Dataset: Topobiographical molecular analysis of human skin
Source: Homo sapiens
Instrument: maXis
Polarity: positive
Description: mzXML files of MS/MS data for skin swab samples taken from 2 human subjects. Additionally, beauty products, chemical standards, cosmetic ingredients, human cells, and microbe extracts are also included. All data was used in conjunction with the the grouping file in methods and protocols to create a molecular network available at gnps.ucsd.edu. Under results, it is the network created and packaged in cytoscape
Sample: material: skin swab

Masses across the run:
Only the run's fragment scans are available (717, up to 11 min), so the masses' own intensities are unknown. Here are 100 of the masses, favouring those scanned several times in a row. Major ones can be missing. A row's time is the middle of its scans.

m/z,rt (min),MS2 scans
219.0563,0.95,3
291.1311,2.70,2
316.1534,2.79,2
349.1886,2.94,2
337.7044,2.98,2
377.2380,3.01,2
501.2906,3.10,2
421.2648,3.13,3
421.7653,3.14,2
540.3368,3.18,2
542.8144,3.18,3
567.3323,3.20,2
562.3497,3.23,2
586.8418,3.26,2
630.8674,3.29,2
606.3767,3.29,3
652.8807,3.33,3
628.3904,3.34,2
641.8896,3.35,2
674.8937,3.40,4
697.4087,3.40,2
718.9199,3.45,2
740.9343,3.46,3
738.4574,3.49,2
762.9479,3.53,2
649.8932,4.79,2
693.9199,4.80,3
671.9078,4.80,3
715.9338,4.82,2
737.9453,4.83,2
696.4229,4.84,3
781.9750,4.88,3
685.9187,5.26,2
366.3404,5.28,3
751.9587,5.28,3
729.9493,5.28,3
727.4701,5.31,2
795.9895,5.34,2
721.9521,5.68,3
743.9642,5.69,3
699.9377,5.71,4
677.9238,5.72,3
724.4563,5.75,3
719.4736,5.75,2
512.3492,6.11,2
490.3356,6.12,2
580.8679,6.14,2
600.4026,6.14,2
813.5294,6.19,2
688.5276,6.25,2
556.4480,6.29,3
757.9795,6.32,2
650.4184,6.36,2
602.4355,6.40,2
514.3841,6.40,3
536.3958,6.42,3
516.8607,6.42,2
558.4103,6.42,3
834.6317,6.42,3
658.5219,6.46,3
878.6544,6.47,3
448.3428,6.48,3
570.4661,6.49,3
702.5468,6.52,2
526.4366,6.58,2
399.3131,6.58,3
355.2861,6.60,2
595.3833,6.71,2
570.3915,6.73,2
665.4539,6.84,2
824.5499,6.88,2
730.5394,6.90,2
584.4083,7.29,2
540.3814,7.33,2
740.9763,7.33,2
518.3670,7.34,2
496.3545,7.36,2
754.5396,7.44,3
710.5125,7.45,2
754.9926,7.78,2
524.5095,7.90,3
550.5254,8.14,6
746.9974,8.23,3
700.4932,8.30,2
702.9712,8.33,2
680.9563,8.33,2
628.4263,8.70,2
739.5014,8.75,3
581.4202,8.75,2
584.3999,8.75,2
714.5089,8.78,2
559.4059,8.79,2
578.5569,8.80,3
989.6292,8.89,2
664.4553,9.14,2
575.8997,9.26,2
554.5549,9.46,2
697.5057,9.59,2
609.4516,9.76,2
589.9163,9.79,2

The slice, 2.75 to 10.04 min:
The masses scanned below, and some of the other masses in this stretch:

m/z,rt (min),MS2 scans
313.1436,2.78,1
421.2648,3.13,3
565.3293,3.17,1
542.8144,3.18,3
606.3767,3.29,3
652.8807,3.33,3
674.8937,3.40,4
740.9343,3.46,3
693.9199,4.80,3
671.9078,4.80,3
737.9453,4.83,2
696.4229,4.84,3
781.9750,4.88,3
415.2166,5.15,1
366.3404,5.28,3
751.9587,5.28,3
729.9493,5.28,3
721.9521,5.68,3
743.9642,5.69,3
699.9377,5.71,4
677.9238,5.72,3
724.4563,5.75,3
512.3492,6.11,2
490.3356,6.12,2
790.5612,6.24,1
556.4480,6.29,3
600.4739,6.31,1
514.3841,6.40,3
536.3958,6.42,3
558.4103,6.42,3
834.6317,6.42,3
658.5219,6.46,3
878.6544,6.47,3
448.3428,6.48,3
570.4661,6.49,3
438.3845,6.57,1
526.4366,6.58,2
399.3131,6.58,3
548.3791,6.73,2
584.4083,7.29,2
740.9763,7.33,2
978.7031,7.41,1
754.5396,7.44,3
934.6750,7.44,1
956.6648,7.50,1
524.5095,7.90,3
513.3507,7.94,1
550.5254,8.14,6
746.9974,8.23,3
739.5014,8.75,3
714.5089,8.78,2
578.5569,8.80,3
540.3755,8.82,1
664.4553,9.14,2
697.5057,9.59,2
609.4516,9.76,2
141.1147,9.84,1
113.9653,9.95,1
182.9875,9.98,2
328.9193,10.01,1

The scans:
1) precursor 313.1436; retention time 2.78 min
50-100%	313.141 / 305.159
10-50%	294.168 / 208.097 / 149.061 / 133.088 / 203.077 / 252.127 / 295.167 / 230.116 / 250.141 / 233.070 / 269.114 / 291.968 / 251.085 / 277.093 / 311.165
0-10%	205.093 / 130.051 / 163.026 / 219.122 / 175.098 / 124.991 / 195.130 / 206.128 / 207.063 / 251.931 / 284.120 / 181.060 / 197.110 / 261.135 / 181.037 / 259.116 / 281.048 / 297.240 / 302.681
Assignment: Composition C19H21O4+; not identified further. A better scan would help confirm this. Much of the strong signal is not assigned to this ion.

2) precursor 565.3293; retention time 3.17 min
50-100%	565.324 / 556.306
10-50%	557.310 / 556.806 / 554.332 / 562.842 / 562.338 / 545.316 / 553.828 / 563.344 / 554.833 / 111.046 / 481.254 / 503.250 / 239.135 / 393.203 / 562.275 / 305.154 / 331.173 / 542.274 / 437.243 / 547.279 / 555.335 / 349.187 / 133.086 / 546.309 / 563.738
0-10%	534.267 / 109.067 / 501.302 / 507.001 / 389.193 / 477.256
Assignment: Composition C25H46N6NaO7+; not identified further. This ion alone may not settle the call. Much of the strong signal is not assigned to this ion.

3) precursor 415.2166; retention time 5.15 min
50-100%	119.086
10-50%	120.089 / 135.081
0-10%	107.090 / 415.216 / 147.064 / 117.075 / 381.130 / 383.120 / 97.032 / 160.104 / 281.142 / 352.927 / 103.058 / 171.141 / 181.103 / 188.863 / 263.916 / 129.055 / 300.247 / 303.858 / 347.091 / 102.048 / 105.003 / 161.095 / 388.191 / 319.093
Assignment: Ion formula probably C24H32ClN2O2+. Estimated probability 0.55.
Peak formulas, by exact mass:
- 415.216 = C24H32ClN2O2+ precursor
- 281.142 = C15H22ClN2O+
- 161.095 = C11H13O+
- 135.081 = C9H11O+
- 119.086 = C9H11+

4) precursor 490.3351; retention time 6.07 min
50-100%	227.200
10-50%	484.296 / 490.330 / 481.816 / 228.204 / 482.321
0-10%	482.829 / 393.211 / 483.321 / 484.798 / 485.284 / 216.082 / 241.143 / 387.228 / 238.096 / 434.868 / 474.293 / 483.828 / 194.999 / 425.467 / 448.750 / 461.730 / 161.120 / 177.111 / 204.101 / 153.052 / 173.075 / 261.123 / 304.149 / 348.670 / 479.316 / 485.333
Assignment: Ion formula probably C25H48NO8+.

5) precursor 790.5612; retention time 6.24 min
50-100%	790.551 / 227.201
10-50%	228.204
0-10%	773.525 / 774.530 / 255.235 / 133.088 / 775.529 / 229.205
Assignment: Likely CCCCCCCCCCCC(=O)OCCOCCOCCOCCOCCOCCOCCOCCOCCOCCOCCOCCOCCO or a close isomer (C38H76O15, [M+NH4]+). Estimated probability 0.72. Likely class: Fatty Acyls.
Peak formulas, by exact mass:
- 790.551 = C38H80NO15+ precursor
- 773.525 = C38H77O15+ (loss of NH3)

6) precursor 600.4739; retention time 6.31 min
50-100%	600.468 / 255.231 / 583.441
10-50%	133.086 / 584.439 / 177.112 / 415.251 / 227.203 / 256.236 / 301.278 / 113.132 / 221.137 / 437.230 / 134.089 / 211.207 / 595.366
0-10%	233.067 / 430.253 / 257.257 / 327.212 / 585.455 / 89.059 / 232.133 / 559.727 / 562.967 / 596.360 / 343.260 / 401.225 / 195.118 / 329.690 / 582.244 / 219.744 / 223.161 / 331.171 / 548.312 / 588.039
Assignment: Ion formula probably C30H66NO10+. Estimated probability 0.88.
Peak formulas, by exact mass:
- 600.468 = C30H66NO10+ precursor
- 584.439 = C29H62NO10+ (loss of CH4)
- 583.441 = C30H63O10+ (loss of NH3)
- 415.251 = C18H39O10+
- 255.231 = C16H31O2+
- 232.133 = C14H18NO2+
- 221.137 = C10H21O5+
- 113.132 = C8H17+
- 89.059 = C4H9O2+

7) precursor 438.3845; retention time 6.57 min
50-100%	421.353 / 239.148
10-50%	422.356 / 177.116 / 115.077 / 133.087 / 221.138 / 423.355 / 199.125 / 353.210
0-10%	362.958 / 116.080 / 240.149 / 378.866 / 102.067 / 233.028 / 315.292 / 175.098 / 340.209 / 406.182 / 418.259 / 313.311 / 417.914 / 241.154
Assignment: Likely formula C23H48O6 ([M+NH4]+, ion C23H52NO6+). Estimated probability 0.74.
Possible structures for C23H48O6 [M+NH4]+ (probability):
- 2-[2-[2-[2-(2-tridecoxyethoxy)ethoxy]ethoxy]ethoxy]ethanol, CCCCCCCCCCCCCOCCOCCOCCOCCOCCO, p=0.14
- CC(C)CCCCCCCCCCOCCOCCOCCOCCOCCO, p=0.04
- something else, p=0.82
Peak formulas, by exact mass:
- 421.353 = C23H49O6+ (loss of NH3)
- 313.311 = C20H41O2+
- 239.148 = C10H23O6+
- 115.077 = C6H11O2+

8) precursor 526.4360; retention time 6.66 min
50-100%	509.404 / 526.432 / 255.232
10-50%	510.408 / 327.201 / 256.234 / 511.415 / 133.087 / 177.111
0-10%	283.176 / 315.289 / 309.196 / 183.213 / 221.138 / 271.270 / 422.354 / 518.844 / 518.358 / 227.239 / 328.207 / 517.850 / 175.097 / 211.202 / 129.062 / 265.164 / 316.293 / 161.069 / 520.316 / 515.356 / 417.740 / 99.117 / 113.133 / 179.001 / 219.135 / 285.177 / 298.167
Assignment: Ion formula probably C27H60NO8+. A better scan would help confirm this. Estimated probability 0.67.
Possible structures for C27H56O8 [M+NH4]+ (probability):
- CCCCCCCCCCCCCOCCOCCOCCOCCOCCOCCOCCO, p=0.14
- CC(C)CCCCCCCCCCOCCOCCOCCOCCOCCOCCOCCO, p=0.10
- something else, p=0.76
Peak formulas, by exact mass:
- 526.432 = C27H60NO8+ precursor
- 509.404 = C27H57O8+ (loss of NH3)
- 327.201 = C14H31O8+
- 265.164 = C12H25O6+
- 255.232 = C16H31O2+
- 211.202 = C14H27O+
- 175.097 = C8H15O4+

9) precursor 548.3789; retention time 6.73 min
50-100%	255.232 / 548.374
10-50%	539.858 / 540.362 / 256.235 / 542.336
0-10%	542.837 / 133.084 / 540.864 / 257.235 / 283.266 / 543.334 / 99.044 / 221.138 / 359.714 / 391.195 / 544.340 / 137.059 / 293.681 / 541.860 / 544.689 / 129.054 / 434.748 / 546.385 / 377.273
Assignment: Composition C28H54NO9+; not identified further. A better scan would help confirm this.

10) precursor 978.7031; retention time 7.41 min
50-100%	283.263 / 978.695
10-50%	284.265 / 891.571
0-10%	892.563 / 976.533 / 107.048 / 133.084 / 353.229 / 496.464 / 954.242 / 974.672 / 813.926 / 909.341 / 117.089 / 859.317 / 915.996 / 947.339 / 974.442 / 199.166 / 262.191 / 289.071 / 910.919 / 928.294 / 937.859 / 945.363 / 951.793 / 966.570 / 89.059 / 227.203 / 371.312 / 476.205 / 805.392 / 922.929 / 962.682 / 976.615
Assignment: Probably PI 43:2, C52H97O13P, as [M+NH4]+. Estimated probability 0.74.
Peak formulas, by exact mass:
- 978.695 = C52H101NO13P+ precursor
- 353.229 = C20H33O5+
- 283.263 = C18H35O2+
- 117.089 = C6H13O2+
- 107.048 = C7H7O+

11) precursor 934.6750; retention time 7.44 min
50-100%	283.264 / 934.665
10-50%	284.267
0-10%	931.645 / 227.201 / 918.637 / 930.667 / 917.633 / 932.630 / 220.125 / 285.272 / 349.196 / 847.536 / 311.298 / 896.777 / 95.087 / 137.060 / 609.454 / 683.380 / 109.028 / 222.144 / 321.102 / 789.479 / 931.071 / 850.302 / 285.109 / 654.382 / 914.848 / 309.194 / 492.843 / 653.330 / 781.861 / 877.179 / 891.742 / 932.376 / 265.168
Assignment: Likely formula C50H93O12P ([M+NH4]+, ion C50H97NO12P+). Estimated probability 0.74.
Possible structures for C50H93O12P [M+NH4]+ (probability):
- CCCCCCCC=CCCCCCCCCCCC=CCCCCC(=O)OC(COC(=O)CCCCC=CCCCCCCCCC)COP(=O)(O)OC(CO)C(O)C(O)CO, p=0.14
- CCCCCCCC=CCCCCCCCCCCC=CCCCCC(=O)OCC(COP(=O)(O)OC(CO)C(O)C(O)CO)OC(=O)CCCCC=CCCCCCCCCC, p=0.06
- something else, p=0.80
Peak formulas, by exact mass:
- 934.665 = C50H97NO12P+ precursor
- 918.637 = C49H93NO12P+ (loss of CH4)
- 283.264 = C18H35O2+
- 137.060 = C8H9O2+
- 109.028 = C6H5O2+

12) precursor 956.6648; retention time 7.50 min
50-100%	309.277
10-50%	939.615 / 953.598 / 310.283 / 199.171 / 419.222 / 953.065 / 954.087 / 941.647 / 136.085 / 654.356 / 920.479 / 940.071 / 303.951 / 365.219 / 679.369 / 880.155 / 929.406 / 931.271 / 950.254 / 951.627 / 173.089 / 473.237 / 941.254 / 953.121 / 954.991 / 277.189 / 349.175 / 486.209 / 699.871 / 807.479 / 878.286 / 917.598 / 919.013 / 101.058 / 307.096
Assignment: Ion formula probably C50H96NNaO12P+. This ion alone may not settle the call.

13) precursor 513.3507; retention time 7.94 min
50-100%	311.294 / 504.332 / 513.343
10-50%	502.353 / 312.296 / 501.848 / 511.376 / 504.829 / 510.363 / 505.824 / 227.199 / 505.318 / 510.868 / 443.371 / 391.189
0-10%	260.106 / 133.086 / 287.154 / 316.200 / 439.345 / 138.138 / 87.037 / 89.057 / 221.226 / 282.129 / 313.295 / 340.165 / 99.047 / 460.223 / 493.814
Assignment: Ion formula probably C30H50NaO5+. This ion alone may not settle the call.

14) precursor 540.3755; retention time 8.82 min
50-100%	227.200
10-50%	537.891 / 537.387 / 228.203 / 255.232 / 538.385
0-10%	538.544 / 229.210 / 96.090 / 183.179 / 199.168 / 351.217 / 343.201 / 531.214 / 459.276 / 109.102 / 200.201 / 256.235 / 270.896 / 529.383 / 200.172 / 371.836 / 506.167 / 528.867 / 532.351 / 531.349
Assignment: Likely polysorbate 20, CCCCCCCCCCCC(=O)OCCOCC(OCCO)C1OCC(OCCO)C1OCCO or a close isomer (C26H50O10, [M+NH4]+). Estimated probability 0.70.
Peak formulas, by exact mass:
- 255.232 = C16H31O2+
- 200.201 = C12H26NO+
- 199.168 = C12H23O2+
- 109.102 = C8H13+

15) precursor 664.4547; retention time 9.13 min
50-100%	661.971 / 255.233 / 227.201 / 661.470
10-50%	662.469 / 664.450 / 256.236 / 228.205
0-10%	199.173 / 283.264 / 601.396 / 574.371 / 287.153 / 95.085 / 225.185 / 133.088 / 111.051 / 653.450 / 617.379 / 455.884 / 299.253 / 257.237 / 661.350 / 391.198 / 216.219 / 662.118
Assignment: Ion formula probably C42H64O4P+. What was isolated is the M+1 isotope of that ion.

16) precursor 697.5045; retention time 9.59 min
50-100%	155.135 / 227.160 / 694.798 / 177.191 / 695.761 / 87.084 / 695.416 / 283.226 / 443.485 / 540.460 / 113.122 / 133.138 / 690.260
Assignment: Ion formula probably C42H70N2O4P+. This ion alone may not settle the call.

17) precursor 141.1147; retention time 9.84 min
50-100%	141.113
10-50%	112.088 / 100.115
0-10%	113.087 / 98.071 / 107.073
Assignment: Tentatively Methenamine, C1N2CN3CN1CN(C2)C3 (C6H12N4, [M+H]+). Estimated probability 0.59.
Possible structures for C6H12N4 [M+H]+ (probability):
- Methenamine, C1N2CN3CN1CN(C2)C3, p=0.59
- 1,3,5-triazatricyclo[3.3.1.03,7]nonan-7-amine, NC12CN3CN(CN1C3)C2, p=0.07
- 1,3,5,7-tetrazatricyclo[5.1.1.13,5]decane, C1N2CN1CN1CN(C1)C2, p=0.04
- something else, p=0.30
Peak formulas, by exact mass:
- 141.113 = C6H13N4+ precursor
- 112.088 = C5H10N3+ (loss of CH3N)
- 98.071 = C4H8N3+ (loss of C2H5N)

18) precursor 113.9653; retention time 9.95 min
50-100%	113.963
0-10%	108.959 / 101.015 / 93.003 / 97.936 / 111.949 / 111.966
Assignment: Reads as inorganic or metal-containing ion. Estimated probability 0.80.

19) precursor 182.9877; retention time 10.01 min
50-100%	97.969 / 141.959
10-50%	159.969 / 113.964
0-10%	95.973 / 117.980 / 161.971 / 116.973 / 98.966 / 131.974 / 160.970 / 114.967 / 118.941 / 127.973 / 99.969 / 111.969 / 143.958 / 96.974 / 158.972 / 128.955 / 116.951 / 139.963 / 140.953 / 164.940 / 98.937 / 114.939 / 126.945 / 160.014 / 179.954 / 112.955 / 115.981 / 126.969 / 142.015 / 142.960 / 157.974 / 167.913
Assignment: Reads as inorganic or metal-containing ion. Estimated probability 0.80.

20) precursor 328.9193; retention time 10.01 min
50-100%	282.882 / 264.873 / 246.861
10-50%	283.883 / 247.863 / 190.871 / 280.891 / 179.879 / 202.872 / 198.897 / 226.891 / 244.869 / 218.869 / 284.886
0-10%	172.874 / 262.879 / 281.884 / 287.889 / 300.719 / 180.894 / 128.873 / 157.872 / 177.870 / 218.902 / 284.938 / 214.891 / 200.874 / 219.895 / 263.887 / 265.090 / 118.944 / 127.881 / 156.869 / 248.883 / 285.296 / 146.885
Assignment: Reads as inorganic or metal-containing ion. A better scan would help confirm this. Estimated probability 0.75.

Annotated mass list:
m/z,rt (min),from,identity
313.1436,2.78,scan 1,probably C19H21O4+ (the spectrum may be mixed)
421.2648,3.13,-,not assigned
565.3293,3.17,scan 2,probably C25H46N6NaO7+ (the spectrum may be mixed)
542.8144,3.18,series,"likely a PEG-type polymer or detergent, one of a series 44.026 Da apart in neutral mass"
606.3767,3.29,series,"likely a PEG-type polymer or detergent, one of a series 44.026 Da apart in neutral mass"
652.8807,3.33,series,"likely a PEG-type polymer or detergent, one of a series 44.026 Da apart in neutral mass"
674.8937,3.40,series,"likely a PEG-type polymer or detergent, one of a series 44.026 Da apart in neutral mass"
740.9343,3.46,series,"likely a PEG-type polymer or detergent, one of a series 44.026 Da apart in neutral mass"
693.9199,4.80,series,"likely a PEG-type polymer or detergent, one of a series 44.026 Da apart in neutral mass"
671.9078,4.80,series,"likely a PEG-type polymer or detergent, one of a series 44.026 Da apart in neutral mass"
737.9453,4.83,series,"likely a PEG-type polymer or detergent, one of a series 44.026 Da apart in neutral mass"
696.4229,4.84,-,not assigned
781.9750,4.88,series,"likely a PEG-type polymer or detergent, one of a series 44.026 Da apart in neutral mass"
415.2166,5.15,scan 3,tentatively C24H32ClN2O2+
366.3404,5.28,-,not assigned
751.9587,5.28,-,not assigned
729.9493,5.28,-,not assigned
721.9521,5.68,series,"likely a PEG-type polymer or detergent, one of a series 44.026 Da apart in neutral mass"
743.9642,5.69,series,"likely a PEG-type polymer or detergent, one of a series 44.026 Da apart in neutral mass"
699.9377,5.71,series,"likely a PEG-type polymer or detergent, one of a series 44.026 Da apart in neutral mass"
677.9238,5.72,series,"likely a PEG-type polymer or detergent, one of a series 44.026 Da apart in neutral mass"
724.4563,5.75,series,"likely a PEG-type polymer or detergent, one of a series 44.026 Da apart in neutral mass"
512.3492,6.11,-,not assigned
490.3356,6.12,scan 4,tentatively C25H48NO8+
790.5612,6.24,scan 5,"likely CCCCCCCCCCCC(=O)OCCOCCOCCOCCOCCOCCOCCOCCOCCOCCOCCOCCOCCO or an isomer, C38H76O15 [M+NH4]+, usually a lab contaminant"
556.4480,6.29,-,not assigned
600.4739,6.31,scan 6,tentatively C30H66NO10+
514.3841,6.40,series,"likely a PEG-type polymer or detergent, one of a series 44.026 Da apart in neutral mass"
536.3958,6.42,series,"likely a PEG-type polymer or detergent, one of a series 44.026 Da apart in neutral mass"
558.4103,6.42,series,"likely a PEG-type polymer or detergent, one of a series 44.026 Da apart in neutral mass"
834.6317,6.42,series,"likely a PEG-type polymer or detergent, one of a series 44.026 Da apart in neutral mass"
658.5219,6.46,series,"likely a PEG-type polymer or detergent, one of a series 44.026 Da apart in neutral mass"
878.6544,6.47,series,"likely a PEG-type polymer or detergent, one of a series 44.026 Da apart in neutral mass"
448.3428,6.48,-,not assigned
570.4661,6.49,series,"likely a PEG-type polymer or detergent, one of a series 44.026 Da apart in neutral mass"
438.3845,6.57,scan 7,"probably C23H48O6 [M+NH4]+, in a PEG-type series, so probably a contaminant"
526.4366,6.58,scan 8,"tentatively C27H60NO8+, in a PEG-type series, so probably a contaminant"
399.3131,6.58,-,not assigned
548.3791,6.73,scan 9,"probably C28H54NO9+, in a PEG-type series, so probably a contaminant"
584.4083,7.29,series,"likely a PEG-type polymer or detergent, one of a series 44.026 Da apart in neutral mass"
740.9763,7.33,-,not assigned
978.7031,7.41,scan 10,"likely PI 43:2, C52H97O13P [M+NH4]+"
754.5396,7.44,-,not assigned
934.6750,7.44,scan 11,probably C50H93O12P [M+NH4]+
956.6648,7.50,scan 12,tentatively C50H96NNaO12P+
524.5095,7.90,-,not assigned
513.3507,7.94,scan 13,tentatively C30H50NaO5+
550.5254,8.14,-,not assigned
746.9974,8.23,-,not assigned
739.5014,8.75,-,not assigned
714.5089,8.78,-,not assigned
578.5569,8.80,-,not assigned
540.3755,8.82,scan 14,"likely polysorbate 20 or an isomer, C26H50O10 [M+NH4]+, usually a lab contaminant"
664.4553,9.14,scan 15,perhaps an isotope peak of C42H64O4P+
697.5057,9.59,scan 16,tentatively C42H70N2O4P+
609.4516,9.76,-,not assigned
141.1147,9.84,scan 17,"tentatively Methenamine, C6H12N4 [M+H]+, usually a lab contaminant"
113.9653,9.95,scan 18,probably an inorganic or metal-containing ion
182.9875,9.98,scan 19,probably an inorganic or metal-containing ion
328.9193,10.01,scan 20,probably an inorganic or metal-containing ion